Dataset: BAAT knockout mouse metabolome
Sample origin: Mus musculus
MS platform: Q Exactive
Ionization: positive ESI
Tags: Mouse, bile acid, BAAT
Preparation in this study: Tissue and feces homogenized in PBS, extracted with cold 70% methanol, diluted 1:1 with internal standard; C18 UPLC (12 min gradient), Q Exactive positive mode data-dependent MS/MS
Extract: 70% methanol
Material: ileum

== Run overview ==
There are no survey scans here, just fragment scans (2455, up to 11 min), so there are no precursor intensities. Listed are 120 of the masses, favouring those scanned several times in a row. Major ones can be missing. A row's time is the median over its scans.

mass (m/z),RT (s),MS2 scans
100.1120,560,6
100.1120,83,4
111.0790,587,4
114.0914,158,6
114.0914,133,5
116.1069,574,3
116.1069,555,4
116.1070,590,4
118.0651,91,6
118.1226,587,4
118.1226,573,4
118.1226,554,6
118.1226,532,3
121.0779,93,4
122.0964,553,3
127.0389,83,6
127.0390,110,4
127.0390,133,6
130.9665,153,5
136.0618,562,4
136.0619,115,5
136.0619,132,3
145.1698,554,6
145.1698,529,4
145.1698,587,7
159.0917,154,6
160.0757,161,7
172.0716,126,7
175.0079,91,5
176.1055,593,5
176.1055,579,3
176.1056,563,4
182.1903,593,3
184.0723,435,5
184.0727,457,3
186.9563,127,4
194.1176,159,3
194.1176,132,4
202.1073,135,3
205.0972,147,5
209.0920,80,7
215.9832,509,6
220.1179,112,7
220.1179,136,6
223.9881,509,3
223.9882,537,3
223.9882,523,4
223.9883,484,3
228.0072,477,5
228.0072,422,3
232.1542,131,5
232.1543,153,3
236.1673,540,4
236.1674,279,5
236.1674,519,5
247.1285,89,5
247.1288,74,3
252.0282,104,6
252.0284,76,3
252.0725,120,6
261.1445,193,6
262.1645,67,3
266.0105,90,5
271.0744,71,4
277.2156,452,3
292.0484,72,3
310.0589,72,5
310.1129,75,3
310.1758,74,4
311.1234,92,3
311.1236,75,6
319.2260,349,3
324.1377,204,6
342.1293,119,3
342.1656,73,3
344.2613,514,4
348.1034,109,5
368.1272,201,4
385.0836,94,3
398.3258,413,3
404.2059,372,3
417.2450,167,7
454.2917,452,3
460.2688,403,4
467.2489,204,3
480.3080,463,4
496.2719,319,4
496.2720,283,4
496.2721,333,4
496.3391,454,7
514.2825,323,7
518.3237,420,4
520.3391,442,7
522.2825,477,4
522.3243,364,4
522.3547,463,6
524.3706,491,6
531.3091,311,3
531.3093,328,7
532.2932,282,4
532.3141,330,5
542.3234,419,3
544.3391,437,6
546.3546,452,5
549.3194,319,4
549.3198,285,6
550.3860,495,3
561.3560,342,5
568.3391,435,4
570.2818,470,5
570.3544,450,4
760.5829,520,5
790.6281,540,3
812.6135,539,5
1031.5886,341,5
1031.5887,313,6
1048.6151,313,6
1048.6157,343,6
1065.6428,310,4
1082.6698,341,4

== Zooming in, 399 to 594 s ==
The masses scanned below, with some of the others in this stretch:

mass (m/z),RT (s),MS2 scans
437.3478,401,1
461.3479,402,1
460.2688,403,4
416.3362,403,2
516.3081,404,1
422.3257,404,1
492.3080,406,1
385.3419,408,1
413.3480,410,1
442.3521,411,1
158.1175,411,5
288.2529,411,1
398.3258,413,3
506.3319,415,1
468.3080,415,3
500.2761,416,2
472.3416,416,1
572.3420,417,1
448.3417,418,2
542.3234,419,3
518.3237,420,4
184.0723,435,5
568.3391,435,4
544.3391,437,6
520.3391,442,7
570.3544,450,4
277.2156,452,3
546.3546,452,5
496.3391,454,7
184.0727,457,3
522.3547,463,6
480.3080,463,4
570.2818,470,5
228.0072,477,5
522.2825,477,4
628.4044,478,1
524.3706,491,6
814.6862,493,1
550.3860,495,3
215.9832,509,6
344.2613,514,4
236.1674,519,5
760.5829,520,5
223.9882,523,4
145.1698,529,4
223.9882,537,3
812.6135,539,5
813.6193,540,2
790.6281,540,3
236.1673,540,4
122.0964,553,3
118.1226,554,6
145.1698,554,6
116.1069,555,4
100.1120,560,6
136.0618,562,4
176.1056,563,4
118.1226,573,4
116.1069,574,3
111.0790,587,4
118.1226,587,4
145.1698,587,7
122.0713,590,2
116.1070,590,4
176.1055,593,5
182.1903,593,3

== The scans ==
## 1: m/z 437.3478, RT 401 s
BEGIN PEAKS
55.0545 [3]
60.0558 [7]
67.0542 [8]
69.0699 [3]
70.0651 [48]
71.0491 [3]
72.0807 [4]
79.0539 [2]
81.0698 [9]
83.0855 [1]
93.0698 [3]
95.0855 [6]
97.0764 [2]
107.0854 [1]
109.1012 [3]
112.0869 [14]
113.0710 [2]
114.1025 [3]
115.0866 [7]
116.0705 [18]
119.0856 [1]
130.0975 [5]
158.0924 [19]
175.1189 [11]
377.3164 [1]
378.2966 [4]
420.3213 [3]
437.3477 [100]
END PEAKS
C24H45N4O3+; most likely C24H44N4O3 as [M+H]+. No structure assigned.
Fragment ions:
55.0545 C4H7+
67.0542 C5H7+
69.0699 C5H9+
70.0651 C4H8N+
71.0491 C4H7O+
72.0807 C4H10N+
81.0698 C6H9+
93.0698 C7H9+
95.0855 C7H11+
109.1012 C8H13+
112.0869 C5H10N3+
114.1025 C5H12N3+
115.0866 C5H11N2O+
116.0705 C5H10NO2+
130.0975 C5H12N3O+
158.0924 C6H12N3O2+
175.1189 C6H15N4O2+
420.3213 C24H42N3O3+ (loss of NH3)
437.3477 C24H45N4O3+ precursor

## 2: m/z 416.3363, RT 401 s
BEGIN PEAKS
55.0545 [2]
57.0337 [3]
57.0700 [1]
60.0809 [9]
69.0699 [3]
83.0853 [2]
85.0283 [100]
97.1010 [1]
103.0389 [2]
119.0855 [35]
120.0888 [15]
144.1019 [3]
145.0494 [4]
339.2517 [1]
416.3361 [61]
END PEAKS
CAR 16:0;O, C23H45NO5, [M+H]+; acylcarnitine by its class-specific fragments.
Fragment ions:
60.0809 C3H10N+
85.0283 C4H5O2+
119.0855 C9H11+
416.3361 C23H46NO5+ precursor

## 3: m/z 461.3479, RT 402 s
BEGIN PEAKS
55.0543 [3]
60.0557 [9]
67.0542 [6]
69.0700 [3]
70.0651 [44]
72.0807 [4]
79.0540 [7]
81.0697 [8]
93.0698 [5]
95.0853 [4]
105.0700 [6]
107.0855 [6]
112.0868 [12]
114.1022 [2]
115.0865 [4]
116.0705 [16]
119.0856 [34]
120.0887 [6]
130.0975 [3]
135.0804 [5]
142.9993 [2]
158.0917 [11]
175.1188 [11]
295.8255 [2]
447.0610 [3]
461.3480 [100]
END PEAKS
Level 3: C26H44N4O3 | [M+H]+ | FA 20:4 amide of arginine or isomer.
Fragment ions:
55.0543 C4H7+
67.0542 C5H7+
69.0700 C5H9+
70.0651 C4H8N+
72.0807 C4H10N+
79.0540 C6H7+
81.0697 C6H9+
93.0698 C7H9+
95.0853 C7H11+
105.0700 C8H9+
107.0855 C8H11+
112.0868 C5H10N3+
114.1022 C5H12N3+
115.0865 C5H11N2O+
116.0705 C5H10NO2+
119.0856 C9H11+
130.0975 C5H12N3O+
158.0917 C6H12N3O2+
175.1188 C6H15N4O2+
461.3480 C26H45N4O3+ precursor

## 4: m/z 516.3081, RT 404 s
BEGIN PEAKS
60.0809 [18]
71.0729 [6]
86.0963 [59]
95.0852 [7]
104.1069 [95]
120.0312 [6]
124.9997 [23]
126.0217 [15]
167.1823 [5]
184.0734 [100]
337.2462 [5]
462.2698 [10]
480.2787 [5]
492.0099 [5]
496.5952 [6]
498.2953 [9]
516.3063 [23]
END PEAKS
LPC 18:4, C26H46NO7P, [M+H]+; lysophosphatidylcholine by its class-specific fragments.
Fragment ions:
60.0809 C3H10N+
86.0963 C5H12N+
95.0852 C7H11+
104.1069 C5H14NO+
124.9997 C2H6O4P+
184.0734 C5H15NO4P+
516.3063 C26H47NO7P+ precursor

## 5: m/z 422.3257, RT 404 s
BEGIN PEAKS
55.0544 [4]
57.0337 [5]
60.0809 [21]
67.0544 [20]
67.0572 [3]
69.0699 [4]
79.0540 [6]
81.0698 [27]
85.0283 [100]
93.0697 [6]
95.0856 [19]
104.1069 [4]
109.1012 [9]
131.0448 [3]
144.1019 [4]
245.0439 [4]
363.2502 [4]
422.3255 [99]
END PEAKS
CAR 18:3, C25H43NO4, [M+H]+; acylcarnitine by its class-specific fragments.
Fragment ions:
55.0544 C4H7+
57.0337 C3H5O+
60.0809 C3H10N+
67.0544 C5H7+
79.0540 C6H7+
81.0698 C6H9+
85.0283 C4H5O2+
93.0697 C7H9+
95.0856 C7H11+
104.1069 C5H14NO+
109.1012 C8H13+
144.1019 C7H14NO2+
422.3255 C25H44NO4+ precursor

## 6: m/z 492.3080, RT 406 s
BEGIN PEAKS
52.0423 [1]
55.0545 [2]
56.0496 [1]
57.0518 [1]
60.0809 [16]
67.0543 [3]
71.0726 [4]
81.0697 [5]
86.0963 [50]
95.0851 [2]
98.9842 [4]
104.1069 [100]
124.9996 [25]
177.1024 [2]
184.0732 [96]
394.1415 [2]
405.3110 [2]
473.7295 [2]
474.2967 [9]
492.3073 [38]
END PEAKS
LPC 16:2, C24H46NO7P, [M+H]+; lysophosphatidylcholine by its class-specific fragments.
Fragment ions:
60.0809 C3H10N+
81.0697 C6H9+
86.0963 C5H12N+
104.1069 C5H14NO+
124.9996 C2H6O4P+
184.0732 C5H15NO4P+
474.2967 C24H45NO6P+ (loss of H2O)
492.3073 C24H47NO7P+ precursor

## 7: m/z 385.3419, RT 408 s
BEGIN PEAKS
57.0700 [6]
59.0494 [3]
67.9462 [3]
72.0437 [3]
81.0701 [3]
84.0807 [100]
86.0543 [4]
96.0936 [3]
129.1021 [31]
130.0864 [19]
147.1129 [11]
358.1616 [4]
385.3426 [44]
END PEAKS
Putatively Lys-C16:0 (C22H44N2O3, [M+H]+): CCCCCCCCCCCCCCCC(=O)NC(CCCCN)C(=O)O The spectrum does not separate it from CCCCCCCCCCCCCCCC(=O)NCCCCC(N)C(=O)O.
Fragment ions:
57.0700 C4H9+
81.0701 C6H9+
84.0807 C5H10N+
129.1021 C6H13N2O+
130.0864 C6H12NO2+
147.1129 C6H15N2O2+
385.3426 C22H45N2O3+ precursor

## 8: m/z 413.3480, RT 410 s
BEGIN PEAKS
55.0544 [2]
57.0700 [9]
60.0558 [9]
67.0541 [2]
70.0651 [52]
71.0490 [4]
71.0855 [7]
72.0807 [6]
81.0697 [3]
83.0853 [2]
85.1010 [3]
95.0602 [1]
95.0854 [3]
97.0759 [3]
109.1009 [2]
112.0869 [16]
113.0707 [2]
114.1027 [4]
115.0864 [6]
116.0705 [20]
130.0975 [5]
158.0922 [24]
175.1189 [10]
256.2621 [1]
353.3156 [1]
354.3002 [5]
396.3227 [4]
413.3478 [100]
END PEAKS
Neutral formula C22H44N4O3 ([M+H]+); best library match C16:0 N-Acyl Arginine, SMILES CCCCCCCCCCCCCCCC(=O)NC(CCCN=C(N)N)C(=O)O. Branching and double-bond position are not determined by this spectrum.
Fragment ions:
55.0544 C4H7+
57.0700 C4H9+
67.0541 C5H7+
70.0651 C4H8N+
71.0490 C4H7O+
71.0855 C5H11+
72.0807 C4H10N+
81.0697 C6H9+
83.0853 C6H11+
85.1010 C6H13+
95.0602 C5H7N2+
95.0854 C7H11+
97.0759 C5H9N2+
109.1009 C8H13+
112.0869 C5H10N3+
113.0707 C5H9N2O+
114.1027 C5H12N3+
115.0864 C5H11N2O+
116.0705 C5H10NO2+
130.0975 C5H12N3O+
158.0922 C6H12N3O2+
175.1189 C6H15N4O2+
353.3156 C21H41N2O2+ (loss of CH4N2O)
354.3002 C21H40NO3+ (loss of CH5N3)
396.3227 C22H42N3O3+ (loss of NH3)
413.3478 C22H45N4O3+ precursor

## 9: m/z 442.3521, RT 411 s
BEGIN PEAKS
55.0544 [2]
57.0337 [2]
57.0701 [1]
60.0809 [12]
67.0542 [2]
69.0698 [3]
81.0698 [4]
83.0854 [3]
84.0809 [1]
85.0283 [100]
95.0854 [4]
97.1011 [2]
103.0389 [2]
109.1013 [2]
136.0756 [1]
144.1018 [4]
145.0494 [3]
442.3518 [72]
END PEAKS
Level 3: CAR 18:1;O | C25H47NO5 | [M+H]+.
Fragment ions:
60.0809 C3H10N+
85.0283 C4H5O2+
442.3518 C25H48NO5+ precursor

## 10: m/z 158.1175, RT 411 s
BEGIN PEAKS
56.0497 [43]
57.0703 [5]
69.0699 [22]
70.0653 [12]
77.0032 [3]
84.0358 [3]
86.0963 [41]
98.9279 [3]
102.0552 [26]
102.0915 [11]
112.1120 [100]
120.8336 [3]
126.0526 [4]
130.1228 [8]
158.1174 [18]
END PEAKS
C8H16NO2+; most likely C8H15NO2 as [M+H]+. No structure assigned.
Fragment ions:
56.0497 C3H6N+ (loss of C5H10O2)
57.0703 C4H9+ (loss of C4H7NO2)
69.0699 C5H9+ (loss of C3H7NO2)
70.0653 C4H8N+ (loss of C4H8O2)
86.0963 C5H12N+ (loss of C3H4O2)
102.0552 C4H8NO2+ (loss of C4H8)
102.0915 C5H12NO+ (loss of C3H4O)
112.1120 C7H14N+ (loss of CH2O2)
130.1228 C7H16NO+ (loss of CO)
158.1174 C8H16NO2+ precursor
Candidates for C8H15NO2 [M+H]+, with the chance of each:
2-(ethenylamino)-4-methylpentanoic acid, C=CNC(CC(C)C)C(=O)O, p=0.13
2-methyl-4-(2-methylpropyl)-1,3-oxazolidin-5-one, CC(C)CC1NC(C)OC1=O, p=0.04
none of these, p=0.83

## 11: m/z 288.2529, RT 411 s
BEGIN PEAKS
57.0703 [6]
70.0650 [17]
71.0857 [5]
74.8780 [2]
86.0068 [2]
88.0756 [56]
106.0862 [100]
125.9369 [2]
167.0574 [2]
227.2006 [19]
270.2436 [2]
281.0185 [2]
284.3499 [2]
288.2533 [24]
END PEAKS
[M+H]+, C16H33NO3, CCCCCCCCCCCC(=O)N(CCO)CCO, Lauryl diethanolamide [level 2] Chain isomers are possible.
Fragment ions:
57.0703 C4H9+
70.0650 C4H8N+
71.0857 C5H11+
88.0756 C4H10NO+
106.0862 C4H12NO2+ (loss of C12H22O)
227.2006 C14H27O2+ (loss of C2H7NO)
270.2436 C16H32NO2+ (loss of H2O)
288.2533 C16H34NO3+ precursor

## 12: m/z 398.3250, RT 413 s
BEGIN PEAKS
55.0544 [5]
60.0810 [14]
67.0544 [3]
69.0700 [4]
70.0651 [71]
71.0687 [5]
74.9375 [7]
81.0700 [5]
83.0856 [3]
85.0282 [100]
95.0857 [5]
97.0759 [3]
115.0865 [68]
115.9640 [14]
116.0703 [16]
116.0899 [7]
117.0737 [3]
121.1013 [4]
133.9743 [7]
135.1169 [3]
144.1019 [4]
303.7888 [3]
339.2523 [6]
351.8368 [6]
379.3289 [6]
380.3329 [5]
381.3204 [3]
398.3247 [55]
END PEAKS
Lipid: CAR 16:1 (C23H43NO4, [M+H]+).
Fragment ions:
55.0544 C4H7+
60.0810 C3H10N+
69.0700 C5H9+
70.0651 C4H8N+
81.0700 C6H9+
85.0282 C4H5O2+
95.0857 C7H11+
116.0703 C5H10NO2+
339.2523 C20H35O4+ (loss of C3H9N)
398.3247 C23H44NO4+ precursor

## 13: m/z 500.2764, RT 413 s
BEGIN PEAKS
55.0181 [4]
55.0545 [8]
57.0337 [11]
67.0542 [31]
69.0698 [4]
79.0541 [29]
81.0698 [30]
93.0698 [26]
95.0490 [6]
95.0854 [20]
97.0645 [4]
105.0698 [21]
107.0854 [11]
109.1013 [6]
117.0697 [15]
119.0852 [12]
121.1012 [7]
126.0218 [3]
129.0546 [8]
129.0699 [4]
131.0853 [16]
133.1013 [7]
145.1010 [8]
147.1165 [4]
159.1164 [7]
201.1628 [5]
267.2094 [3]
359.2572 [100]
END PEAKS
Fragments are those of a lysophosphatidylethanolamine. Mass fits LPE 20:5, C25H42NO7P, as [M+H]+.
Fragment ions:
55.0181 C3H3O+
55.0545 C4H7+
57.0337 C3H5O+
67.0542 C5H7+
69.0698 C5H9+
79.0541 C6H7+
81.0698 C6H9+
93.0698 C7H9+
95.0490 C6H7O+
95.0854 C7H11+
105.0698 C8H9+
107.0854 C8H11+
109.1013 C8H13+
117.0697 C9H9+
119.0852 C9H11+
121.1012 C9H13+
129.0546 C6H9O3+
129.0699 C10H9+
131.0853 C10H11+
133.1013 C10H13+
145.1010 C11H13+
159.1164 C12H15+
201.1628 C15H21+
359.2572 C23H35O3+ (loss of C2H8NO4P)

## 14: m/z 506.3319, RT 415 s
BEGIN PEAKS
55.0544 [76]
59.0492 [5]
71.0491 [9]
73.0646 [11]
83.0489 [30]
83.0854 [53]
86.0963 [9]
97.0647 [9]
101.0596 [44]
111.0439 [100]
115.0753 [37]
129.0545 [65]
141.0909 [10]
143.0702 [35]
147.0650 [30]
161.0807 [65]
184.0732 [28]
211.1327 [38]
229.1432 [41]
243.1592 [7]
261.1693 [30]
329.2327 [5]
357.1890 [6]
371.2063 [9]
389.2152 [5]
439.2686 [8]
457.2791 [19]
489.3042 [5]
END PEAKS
C25H48NO9+; most likely C25H44O9 as [M+NH4]+. No structure assigned.
Fragment ions:
55.0544 C4H7+
59.0492 C3H7O+
71.0491 C4H7O+
73.0646 C4H9O+
83.0489 C5H7O+
83.0854 C6H11+
97.0647 C6H9O+
101.0596 C5H9O2+
111.0439 C6H7O2+
115.0753 C6H11O2+
129.0545 C6H9O3+
141.0909 C8H13O2+
143.0702 C7H11O3+
147.0650 C6H11O4+
161.0807 C7H13O4+
211.1327 C12H19O3+
229.1432 C12H21O4+
243.1592 C13H23O4+
261.1693 C13H25O5+
329.2327 C18H33O5+ (loss of C7H15NO4)
389.2152 C19H33O8+ (loss of C6H15NO)
439.2686 C24H39O7+
457.2791 C24H41O8+
489.3042 C25H45O9+ (loss of NH3)
Candidates for C25H44O9 [M+NH4]+, with the chance of each:
COC(=O)CCCCC(=O)OCCCCCCOC(=O)CCCCC(=O)OCCCCCCO (in silico), p=0.15
none of these, p=0.85

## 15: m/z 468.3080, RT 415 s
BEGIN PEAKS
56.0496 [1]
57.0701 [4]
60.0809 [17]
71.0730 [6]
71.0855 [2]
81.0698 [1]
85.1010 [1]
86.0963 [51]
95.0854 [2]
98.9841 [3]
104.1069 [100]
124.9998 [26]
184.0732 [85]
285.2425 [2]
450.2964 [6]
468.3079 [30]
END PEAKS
[M+H]+ of LPC 14:0, C22H46NO7P (rule-based lipid annotation).
Fragment ions:
57.0701 C4H9+
60.0809 C3H10N+
86.0963 C5H12N+
104.1069 C5H14NO+
124.9998 C2H6O4P+
184.0732 C5H15NO4P+
450.2964 C22H45NO6P+ (loss of H2O)
468.3079 C22H47NO7P+ precursor

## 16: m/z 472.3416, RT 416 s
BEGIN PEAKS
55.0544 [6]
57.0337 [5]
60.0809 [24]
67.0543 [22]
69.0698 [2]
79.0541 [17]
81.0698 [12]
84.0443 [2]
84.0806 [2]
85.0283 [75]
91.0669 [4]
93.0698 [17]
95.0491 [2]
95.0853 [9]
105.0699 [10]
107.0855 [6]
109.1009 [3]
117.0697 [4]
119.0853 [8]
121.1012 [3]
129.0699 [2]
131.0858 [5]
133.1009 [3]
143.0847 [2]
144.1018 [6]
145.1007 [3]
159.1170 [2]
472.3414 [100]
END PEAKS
The ion is C29H46NO4+.
Fragment ions:
55.0544 C4H7+
57.0337 C3H5O+
60.0809 C3H10N+
67.0543 C5H7+
79.0541 C6H7+
81.0698 C6H9+
85.0283 C4H5O2+
93.0698 C7H9+
95.0853 C7H11+
105.0699 C8H9+
107.0855 C8H11+
117.0697 C9H9+
119.0853 C9H11+
121.1012 C9H13+
131.0858 C10H11+
133.1009 C10H13+
144.1018 C7H14NO2+
145.1007 C11H13+
472.3414 C29H46NO4+ precursor

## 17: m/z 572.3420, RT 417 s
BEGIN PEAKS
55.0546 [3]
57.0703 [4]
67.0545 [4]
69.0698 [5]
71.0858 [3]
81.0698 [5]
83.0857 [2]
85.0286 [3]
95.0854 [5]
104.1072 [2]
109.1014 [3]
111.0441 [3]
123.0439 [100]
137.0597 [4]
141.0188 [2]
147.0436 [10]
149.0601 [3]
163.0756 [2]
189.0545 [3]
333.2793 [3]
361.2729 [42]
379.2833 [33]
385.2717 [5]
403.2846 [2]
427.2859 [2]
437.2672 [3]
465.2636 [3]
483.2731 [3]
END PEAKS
C29H50NO10+; most likely C29H46O10 as [M+NH4]+. No structure assigned.
Fragment ions:
69.0698 C5H9+
81.0698 C6H9+
95.0854 C7H11+
123.0439 C7H7O2+
137.0597 C8H9O2+
147.0436 C9H7O2+
361.2729 C23H37O3+
379.2833 C23H39O4+ (loss of C6H11NO6)
Candidates for C29H46O10 [M+NH4]+, with the chance of each:
O=C(O)CCCCCCCCCCCCCCCCc1cc(O)cc(OC2OC(C(=O)O)C(O)C(O)C2O)c1 (in silico), p=0.17
none of these, p=0.83

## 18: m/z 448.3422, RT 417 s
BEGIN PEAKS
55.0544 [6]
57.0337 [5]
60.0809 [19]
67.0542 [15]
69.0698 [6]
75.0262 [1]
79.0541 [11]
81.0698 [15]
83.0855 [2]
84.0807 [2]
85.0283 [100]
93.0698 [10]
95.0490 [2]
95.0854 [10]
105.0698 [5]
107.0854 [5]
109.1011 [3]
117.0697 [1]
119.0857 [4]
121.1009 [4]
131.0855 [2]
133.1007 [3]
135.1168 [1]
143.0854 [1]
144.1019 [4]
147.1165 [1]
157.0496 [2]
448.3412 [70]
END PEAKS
C27H45NO4, seen as [M+H]+: CAR 20:4. Double-bond position and branching are not determined.
Fragment ions:
55.0544 C4H7+
57.0337 C3H5O+
60.0809 C3H10N+
67.0542 C5H7+
69.0698 C5H9+
79.0541 C6H7+
81.0698 C6H9+
83.0855 C6H11+
85.0283 C4H5O2+
93.0698 C7H9+
95.0854 C7H11+
105.0698 C8H9+
107.0854 C8H11+
109.1011 C8H13+
117.0697 C9H9+
119.0857 C9H11+
121.1009 C9H13+
131.0855 C10H11+
133.1007 C10H13+
135.1168 C10H15+
144.1019 C7H14NO2+
147.1165 C11H15+
157.0496 C7H9O4+
448.3412 C27H46NO4+ precursor

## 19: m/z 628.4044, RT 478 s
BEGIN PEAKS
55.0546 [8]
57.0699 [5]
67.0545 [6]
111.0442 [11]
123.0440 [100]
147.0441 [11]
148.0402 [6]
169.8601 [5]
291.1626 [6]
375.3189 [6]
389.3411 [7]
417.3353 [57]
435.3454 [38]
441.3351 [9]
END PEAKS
C33H58NO10+; most likely C33H54O10 as [M+NH4]+. No structure assigned. This scan alone may not settle the call.
Fragment ions:
55.0546 C4H7+
57.0699 C4H9+
67.0545 C5H7+
111.0442 C6H7O2+
123.0440 C7H7O2+
147.0441 C9H7O2+
389.3411 C26H45O2+
417.3353 C27H45O3+
435.3454 C27H47O4+ (loss of C6H11NO6)
Candidates for C33H54O10 [M+NH4]+, with the chance of each:
O=C(O)CCCCCCCCCCCCCCCCCCCCc1cc(O)cc(OC2OC(C(=O)O)C(O)C(O)C2O)c1 (in silico), p=0.14
none of these, p=0.86

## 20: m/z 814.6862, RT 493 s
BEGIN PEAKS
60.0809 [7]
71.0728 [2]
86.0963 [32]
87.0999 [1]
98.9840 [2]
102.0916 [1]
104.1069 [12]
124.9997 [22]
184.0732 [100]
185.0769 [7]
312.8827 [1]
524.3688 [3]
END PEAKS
Lipid SM 42:2;O2 (C47H93N2O6P, [M+H]+); chains and positions are not fixed. The selected precursor is its M+1 isotope peak.

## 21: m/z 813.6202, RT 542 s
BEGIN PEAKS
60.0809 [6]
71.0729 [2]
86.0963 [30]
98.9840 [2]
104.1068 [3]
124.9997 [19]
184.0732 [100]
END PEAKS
Likely the lipid PC 38:3 (C46H86NO8P, [M+H]+). The selected precursor is its M+1 isotope peak.

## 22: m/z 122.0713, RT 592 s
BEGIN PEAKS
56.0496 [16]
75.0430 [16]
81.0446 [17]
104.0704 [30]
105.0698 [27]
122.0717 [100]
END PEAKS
Tentative composition C6H8N3+.

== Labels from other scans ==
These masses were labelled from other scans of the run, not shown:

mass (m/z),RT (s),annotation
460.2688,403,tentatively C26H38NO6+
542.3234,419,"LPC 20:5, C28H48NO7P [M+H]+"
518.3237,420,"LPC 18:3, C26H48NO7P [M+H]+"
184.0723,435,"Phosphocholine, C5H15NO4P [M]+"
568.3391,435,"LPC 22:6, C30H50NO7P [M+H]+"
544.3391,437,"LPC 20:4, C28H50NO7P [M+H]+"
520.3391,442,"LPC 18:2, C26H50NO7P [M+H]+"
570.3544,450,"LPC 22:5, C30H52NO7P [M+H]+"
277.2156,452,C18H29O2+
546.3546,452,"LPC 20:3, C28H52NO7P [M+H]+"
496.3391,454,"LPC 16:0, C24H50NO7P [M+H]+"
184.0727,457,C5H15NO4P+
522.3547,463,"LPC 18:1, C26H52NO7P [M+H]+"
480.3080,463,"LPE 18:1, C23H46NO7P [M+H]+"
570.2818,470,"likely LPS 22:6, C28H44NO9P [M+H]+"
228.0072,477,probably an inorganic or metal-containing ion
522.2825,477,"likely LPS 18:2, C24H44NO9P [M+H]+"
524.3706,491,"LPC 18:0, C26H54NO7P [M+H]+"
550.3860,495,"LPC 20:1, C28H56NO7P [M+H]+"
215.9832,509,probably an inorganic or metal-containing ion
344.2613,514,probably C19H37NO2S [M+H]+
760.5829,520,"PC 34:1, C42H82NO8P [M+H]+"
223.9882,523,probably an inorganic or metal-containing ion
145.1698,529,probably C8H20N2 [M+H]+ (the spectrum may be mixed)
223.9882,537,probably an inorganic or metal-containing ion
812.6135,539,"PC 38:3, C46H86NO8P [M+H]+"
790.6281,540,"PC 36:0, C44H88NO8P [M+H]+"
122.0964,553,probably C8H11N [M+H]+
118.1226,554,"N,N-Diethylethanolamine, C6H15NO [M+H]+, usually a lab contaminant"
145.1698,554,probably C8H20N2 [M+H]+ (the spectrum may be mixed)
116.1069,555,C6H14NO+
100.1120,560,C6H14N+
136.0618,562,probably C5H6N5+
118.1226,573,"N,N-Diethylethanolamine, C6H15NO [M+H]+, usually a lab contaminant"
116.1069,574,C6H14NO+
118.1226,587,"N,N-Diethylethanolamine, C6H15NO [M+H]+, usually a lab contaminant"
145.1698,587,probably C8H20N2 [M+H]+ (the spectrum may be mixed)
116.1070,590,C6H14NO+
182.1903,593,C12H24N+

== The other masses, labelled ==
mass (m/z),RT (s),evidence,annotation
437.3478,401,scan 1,probably C24H44N4O3 [M+H]+
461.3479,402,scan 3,"tentatively FA 20:4 amide of arginine or an isomer, C26H44N4O3 [M+H]+"
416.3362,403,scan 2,"CAR 16:0;O, C23H45NO5 [M+H]+"
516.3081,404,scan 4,"LPC 18:4, C26H46NO7P [M+H]+"
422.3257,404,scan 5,"CAR 18:3, C25H43NO4 [M+H]+"
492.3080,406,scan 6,"LPC 16:2, C24H46NO7P [M+H]+"
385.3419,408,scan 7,"putatively Lys-C16:0 or an isomer, C22H44N2O3 [M+H]+"
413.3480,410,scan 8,"putatively C16:0 N-Acyl Arginine or an isomer, C22H44N4O3 [M+H]+"
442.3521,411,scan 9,"CAR 18:1;O, C25H47NO5 [M+H]+"
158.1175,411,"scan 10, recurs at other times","probably C8H15NO2 [M+H]+ (perhaps background, or a peak's tail)"
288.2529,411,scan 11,"putatively Lauryl diethanolamide or an isomer, C16H33NO3 [M+H]+, usually a lab contaminant"
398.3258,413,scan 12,"CAR 16:1, C23H43NO4 [M+H]+"
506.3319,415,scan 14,probably C25H44O9 [M+NH4]+
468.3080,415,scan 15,"LPC 14:0, C22H46NO7P [M+H]+"
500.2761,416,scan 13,"LPE 20:5, C25H42NO7P [M+H]+"
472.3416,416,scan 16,C29H46NO4+
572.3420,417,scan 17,probably C29H46O10 [M+NH4]+
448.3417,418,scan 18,"putatively CAR 20:4, C27H45NO4 [M+H]+"
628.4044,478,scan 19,probably C33H54O10 [M+NH4]+
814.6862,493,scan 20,perhaps an isotope peak of C47H94N2O6P+
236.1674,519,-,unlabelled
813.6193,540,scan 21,perhaps an isotope peak of C46H87NO8P+
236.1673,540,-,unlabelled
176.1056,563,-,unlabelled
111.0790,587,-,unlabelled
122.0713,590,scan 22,tentatively C6H8N3+
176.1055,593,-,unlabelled